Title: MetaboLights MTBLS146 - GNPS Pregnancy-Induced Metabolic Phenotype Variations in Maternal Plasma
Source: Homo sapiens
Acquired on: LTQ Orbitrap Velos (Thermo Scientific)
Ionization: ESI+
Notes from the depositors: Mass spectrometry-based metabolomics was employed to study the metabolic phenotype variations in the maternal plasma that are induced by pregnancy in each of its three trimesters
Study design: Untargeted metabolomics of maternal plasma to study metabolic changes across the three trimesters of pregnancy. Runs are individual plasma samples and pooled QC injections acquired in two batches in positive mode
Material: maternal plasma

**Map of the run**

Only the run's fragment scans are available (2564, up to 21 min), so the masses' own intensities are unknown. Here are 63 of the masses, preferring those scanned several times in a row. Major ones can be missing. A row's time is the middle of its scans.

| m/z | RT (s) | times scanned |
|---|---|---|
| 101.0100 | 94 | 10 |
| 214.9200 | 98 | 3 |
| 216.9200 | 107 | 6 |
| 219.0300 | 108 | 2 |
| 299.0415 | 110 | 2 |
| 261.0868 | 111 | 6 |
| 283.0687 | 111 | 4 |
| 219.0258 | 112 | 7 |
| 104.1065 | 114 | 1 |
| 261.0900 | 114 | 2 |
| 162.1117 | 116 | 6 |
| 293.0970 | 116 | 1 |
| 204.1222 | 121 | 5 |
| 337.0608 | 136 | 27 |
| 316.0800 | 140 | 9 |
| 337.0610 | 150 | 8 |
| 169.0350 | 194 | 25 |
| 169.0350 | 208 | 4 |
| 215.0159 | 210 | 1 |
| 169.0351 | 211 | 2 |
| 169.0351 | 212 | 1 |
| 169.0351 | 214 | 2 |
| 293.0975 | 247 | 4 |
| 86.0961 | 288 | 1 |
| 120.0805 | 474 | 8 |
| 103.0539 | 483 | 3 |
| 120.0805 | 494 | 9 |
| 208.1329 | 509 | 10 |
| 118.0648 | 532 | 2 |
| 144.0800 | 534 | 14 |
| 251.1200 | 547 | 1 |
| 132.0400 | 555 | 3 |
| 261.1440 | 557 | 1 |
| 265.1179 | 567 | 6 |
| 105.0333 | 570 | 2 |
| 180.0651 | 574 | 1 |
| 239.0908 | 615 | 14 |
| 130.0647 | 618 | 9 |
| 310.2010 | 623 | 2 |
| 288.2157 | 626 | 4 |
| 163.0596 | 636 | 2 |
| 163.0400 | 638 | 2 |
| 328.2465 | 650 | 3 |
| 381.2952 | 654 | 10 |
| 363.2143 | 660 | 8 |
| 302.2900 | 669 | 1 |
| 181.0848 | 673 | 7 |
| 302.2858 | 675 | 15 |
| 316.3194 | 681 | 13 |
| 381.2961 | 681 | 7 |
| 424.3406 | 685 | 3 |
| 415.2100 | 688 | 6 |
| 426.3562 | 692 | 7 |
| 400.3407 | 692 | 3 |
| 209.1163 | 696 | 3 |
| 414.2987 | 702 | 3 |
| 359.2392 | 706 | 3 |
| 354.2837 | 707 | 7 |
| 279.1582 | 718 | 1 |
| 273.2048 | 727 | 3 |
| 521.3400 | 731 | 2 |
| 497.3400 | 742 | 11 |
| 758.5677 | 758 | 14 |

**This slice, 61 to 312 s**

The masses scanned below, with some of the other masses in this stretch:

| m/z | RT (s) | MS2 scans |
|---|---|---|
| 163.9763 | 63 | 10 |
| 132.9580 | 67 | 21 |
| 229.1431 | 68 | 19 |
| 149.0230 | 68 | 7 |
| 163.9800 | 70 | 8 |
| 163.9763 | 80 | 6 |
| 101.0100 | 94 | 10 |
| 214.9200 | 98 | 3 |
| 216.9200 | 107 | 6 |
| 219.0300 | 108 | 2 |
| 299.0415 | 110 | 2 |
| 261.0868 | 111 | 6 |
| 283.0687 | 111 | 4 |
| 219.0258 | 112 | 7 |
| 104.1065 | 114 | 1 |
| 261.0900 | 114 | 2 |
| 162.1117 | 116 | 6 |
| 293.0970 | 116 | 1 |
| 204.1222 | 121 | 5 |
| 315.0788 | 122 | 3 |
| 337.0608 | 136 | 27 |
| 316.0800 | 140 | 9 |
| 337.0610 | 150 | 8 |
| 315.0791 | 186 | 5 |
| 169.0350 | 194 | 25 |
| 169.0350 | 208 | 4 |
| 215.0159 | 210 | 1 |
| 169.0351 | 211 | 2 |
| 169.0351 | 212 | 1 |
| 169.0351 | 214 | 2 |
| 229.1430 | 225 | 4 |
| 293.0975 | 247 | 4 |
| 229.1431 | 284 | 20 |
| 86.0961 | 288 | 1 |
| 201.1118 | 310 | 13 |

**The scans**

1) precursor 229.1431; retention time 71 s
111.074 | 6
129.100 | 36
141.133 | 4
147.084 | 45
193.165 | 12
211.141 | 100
Best ion formula, uncertain: C12H21O4+. A better scan would help confirm this. Some main peaks are unassigned, so the spectrum may be mixed.

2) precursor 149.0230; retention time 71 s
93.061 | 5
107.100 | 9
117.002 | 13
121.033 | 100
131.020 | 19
Best ion formula, uncertain: C8H5O3+. A better scan would help confirm this. Some main peaks are unassigned, so the spectrum may be mixed.

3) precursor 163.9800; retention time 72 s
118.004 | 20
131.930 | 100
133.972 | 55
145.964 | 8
Reads as inorganic or metal-containing ion. A better scan would help confirm this. Confidence 0.78.

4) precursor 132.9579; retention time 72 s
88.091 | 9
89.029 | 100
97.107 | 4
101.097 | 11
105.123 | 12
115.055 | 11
Reads as inorganic or metal-containing ion. A better scan would help confirm this. Confidence 0.68.

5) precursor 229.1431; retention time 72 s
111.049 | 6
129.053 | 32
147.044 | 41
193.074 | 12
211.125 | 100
Best ion formula, uncertain: C12H21O4+. A better scan would help confirm this. Some main peaks are unassigned, so the spectrum may be mixed.

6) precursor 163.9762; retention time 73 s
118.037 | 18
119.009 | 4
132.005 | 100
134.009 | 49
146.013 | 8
Reads as inorganic or metal-containing ion. A better scan would help confirm this. Confidence 0.76.

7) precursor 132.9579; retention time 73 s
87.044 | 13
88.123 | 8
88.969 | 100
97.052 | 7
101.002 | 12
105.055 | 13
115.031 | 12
Reads as inorganic or metal-containing ion. A better scan would help confirm this. Confidence 0.71.

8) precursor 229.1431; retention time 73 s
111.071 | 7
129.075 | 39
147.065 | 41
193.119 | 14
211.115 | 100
Best ion formula, uncertain: C12H21O4+. A better scan would help confirm this. Some main peaks are unassigned, so the spectrum may be mixed.

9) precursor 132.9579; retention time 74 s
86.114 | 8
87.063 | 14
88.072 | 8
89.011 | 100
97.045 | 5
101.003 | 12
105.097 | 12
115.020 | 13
Reads as inorganic or metal-containing ion. A better scan would help confirm this. Confidence 0.65.

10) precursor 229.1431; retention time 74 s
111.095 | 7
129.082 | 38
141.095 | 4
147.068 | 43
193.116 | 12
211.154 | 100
Ion formula C12H21O4+; adduct and structure open. A better scan would help confirm this. Some main peaks are unassigned, so the spectrum may be mixed.

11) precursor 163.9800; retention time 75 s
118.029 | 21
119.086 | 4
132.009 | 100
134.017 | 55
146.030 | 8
Reads as inorganic or metal-containing ion. A better scan would help confirm this. Confidence 0.78.

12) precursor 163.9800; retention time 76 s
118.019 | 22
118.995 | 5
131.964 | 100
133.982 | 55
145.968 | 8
Reads as inorganic or metal-containing ion. A better scan would help confirm this. Confidence 0.78.

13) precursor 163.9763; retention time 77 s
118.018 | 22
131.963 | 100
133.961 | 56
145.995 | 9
Reads as inorganic or metal-containing ion. A better scan would help confirm this. Confidence 0.75.

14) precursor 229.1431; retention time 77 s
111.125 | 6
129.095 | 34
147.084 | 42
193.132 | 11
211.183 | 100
Best ion formula, uncertain: C12H21O4+. A better scan would help confirm this. Some main peaks are unassigned, so the spectrum may be mixed.

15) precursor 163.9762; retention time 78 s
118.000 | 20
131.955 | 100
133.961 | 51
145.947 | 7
Reads as inorganic or metal-containing ion. A better scan would help confirm this. Confidence 0.56.

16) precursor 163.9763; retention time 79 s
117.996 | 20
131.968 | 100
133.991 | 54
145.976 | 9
Reads as inorganic or metal-containing ion. A better scan would help confirm this. Confidence 0.76.

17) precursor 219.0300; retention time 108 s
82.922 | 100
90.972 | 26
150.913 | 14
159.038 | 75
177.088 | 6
Reads as inorganic or metal-containing ion. A better scan would help confirm this. Confidence 0.78.

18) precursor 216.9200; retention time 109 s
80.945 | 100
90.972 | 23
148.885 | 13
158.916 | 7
Reads as inorganic or metal-containing ion. Confidence 0.65.

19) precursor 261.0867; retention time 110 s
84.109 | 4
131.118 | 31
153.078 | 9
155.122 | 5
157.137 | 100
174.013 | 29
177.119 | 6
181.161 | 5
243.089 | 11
Ion formula C8H18N2NaO4S+; adduct and structure open. A better scan would help confirm this. Some main peaks are unassigned, so the spectrum may be mixed.

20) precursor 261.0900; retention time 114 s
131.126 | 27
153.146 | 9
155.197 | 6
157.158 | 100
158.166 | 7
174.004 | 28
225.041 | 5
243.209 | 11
Ion formula C8H18N2NaO4S+; adduct and structure open. A better scan would help confirm this. Some main peaks are unassigned, so the spectrum may be mixed.

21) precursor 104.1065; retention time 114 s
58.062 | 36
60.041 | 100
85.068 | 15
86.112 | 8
Best ion formula, uncertain: C5H14NO+. A better scan would help confirm this. Some main peaks are unassigned, so the spectrum may be mixed.

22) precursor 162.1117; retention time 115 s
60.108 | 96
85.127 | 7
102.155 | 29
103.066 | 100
Best ion formula, uncertain: C7H16NO3+. A better scan would help confirm this. Some main peaks are unassigned, so the spectrum may be mixed.

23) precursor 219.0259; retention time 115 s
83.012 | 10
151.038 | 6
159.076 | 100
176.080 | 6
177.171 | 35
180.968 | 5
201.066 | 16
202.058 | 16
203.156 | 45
Reads as inorganic or metal-containing ion. A better scan would help confirm this. Confidence 0.76.

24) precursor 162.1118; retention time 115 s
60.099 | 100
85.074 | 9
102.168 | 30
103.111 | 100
Best ion formula, uncertain: C7H16NO3+. A better scan would help confirm this. Some main peaks are unassigned, so the spectrum may be mixed.

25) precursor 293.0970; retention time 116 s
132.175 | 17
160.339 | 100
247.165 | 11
Ion formula C10H17N2O8+; adduct and structure open. A better scan would help confirm this. Some main peaks are unassigned, so the spectrum may be mixed.

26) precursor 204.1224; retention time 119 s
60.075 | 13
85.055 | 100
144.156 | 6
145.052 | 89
Ion formula C9H18NO4+; adduct and structure open. A better scan would help confirm this. Some main peaks are unassigned, so the spectrum may be mixed.

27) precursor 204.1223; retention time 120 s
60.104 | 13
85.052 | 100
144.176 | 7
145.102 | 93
Ion formula C9H18NO4+; adduct and structure open. A better scan would help confirm this. Some main peaks are unassigned, so the spectrum may be mixed.

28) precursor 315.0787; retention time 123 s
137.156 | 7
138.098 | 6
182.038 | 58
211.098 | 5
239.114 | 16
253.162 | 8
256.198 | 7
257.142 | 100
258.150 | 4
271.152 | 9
Best ion formula, uncertain: C10H16N2NaO8+. A better scan would help confirm this. Some main peaks are unassigned, so the spectrum may be mixed.

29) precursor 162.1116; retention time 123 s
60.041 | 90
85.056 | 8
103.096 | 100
Best ion formula, uncertain: C7H16NO3+. A better scan would help confirm this. Some main peaks are unassigned, so the spectrum may be mixed.

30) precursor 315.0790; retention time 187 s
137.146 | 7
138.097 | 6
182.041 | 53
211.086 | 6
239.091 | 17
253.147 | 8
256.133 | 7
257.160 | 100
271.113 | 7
Best ion formula, uncertain: C10H16N2NaO8+. A better scan would help confirm this. Some main peaks are unassigned, so the spectrum may be mixed.

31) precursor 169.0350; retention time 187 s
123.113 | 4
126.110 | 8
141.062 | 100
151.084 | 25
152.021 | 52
Best ion formula, uncertain: C5H5N4O3+. A better scan would help confirm this. Some main peaks are unassigned, so the spectrum may be mixed.

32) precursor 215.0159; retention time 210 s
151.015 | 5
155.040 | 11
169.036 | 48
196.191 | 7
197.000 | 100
Ion formula C6H8NaO7+; adduct and structure open. A better scan would help confirm this. Some main peaks are unassigned, so the spectrum may be mixed.

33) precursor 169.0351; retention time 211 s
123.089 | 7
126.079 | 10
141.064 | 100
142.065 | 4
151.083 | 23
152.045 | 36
Best ion formula, uncertain: C5H5N4O3+. A better scan would help confirm this. Some main peaks are unassigned, so the spectrum may be mixed.

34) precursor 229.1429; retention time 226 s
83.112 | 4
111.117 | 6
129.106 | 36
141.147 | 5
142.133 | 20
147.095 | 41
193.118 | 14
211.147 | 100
Best ion formula, uncertain: C12H21O4+. A better scan would help confirm this. Some main peaks are unassigned, so the spectrum may be mixed.

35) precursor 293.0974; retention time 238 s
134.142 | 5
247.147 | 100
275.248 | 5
Best ion formula, uncertain: C10H17N2O8+. This ion alone may not settle the call. Some main peaks are unassigned, so the spectrum may be mixed.

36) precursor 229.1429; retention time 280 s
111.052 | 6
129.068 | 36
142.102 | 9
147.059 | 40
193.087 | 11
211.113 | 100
Ion formula C12H21O4+; adduct and structure open. A better scan would help confirm this. Some main peaks are unassigned, so the spectrum may be mixed.

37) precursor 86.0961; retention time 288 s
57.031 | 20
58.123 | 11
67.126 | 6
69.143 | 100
Best ion formula, uncertain: C5H12N+. A better scan would help confirm this. Some main peaks are unassigned, so the spectrum may be mixed.

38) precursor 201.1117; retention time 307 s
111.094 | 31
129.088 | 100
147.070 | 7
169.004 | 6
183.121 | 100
Best ion formula, uncertain: C10H17O4+. A better scan would help confirm this. Some main peaks are unassigned, so the spectrum may be mixed.

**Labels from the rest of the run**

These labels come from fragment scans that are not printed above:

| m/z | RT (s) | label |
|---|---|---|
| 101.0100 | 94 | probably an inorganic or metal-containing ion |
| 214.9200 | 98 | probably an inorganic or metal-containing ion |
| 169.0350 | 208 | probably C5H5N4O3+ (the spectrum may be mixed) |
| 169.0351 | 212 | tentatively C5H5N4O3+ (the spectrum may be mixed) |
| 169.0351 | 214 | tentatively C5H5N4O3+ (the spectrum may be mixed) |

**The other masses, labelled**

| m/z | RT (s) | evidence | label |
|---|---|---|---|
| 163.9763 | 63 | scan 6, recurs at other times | probably an inorganic or metal-containing ion (perhaps background, or a peak's tail) |
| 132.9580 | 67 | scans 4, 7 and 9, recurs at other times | probably an inorganic or metal-containing ion (perhaps background, or a peak's tail) |
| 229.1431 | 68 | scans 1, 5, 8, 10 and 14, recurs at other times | tentatively C12H21O4+ (the spectrum may be mixed) (perhaps background, or a peak's tail) |
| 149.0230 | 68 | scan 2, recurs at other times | tentatively C8H5O3+ (the spectrum may be mixed) (perhaps background, or a peak's tail) |
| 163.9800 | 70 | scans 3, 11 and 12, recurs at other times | probably an inorganic or metal-containing ion (perhaps background, or a peak's tail) |
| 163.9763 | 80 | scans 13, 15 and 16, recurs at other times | probably an inorganic or metal-containing ion (perhaps background, or a peak's tail) |
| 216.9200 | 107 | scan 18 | probably an inorganic or metal-containing ion |
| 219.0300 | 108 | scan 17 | probably an inorganic or metal-containing ion |
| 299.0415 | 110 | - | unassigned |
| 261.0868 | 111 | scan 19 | probably C8H18N2NaO4S+ (the spectrum may be mixed) |
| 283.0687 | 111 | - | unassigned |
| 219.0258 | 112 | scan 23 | probably an inorganic or metal-containing ion |
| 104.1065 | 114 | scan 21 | tentatively C5H14NO+ (the spectrum may be mixed) |
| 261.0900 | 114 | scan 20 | probably C8H18N2NaO4S+ (the spectrum may be mixed) |
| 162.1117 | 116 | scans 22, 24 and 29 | tentatively C7H16NO3+ (the spectrum may be mixed) |
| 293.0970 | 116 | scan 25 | probably C10H17N2O8+ (the spectrum may be mixed) |
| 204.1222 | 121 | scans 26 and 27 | probably C9H18NO4+ (the spectrum may be mixed) |
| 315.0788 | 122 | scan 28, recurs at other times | tentatively C10H16N2NaO8+ (the spectrum may be mixed) (perhaps background, or a peak's tail) |
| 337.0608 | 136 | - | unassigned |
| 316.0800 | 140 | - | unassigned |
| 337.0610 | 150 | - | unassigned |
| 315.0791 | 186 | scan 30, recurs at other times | tentatively C10H16N2NaO8+ (the spectrum may be mixed) (perhaps background, or a peak's tail) |
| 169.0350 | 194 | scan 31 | tentatively C5H5N4O3+ (the spectrum may be mixed) |
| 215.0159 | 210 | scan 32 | probably C6H8NaO7+ (the spectrum may be mixed) |
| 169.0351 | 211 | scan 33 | tentatively C5H5N4O3+ (the spectrum may be mixed) |
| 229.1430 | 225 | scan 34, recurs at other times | tentatively C12H21O4+ (the spectrum may be mixed) (perhaps background, or a peak's tail) |
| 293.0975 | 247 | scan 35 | tentatively C10H17N2O8+ (the spectrum may be mixed) |
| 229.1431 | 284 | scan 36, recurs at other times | probably C12H21O4+ (the spectrum may be mixed) (perhaps background, or a peak's tail) |
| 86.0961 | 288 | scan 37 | tentatively C5H12N+ (the spectrum may be mixed) |
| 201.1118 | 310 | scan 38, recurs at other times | tentatively C10H17O4+ (the spectrum may be mixed) (perhaps background, or a peak's tail) |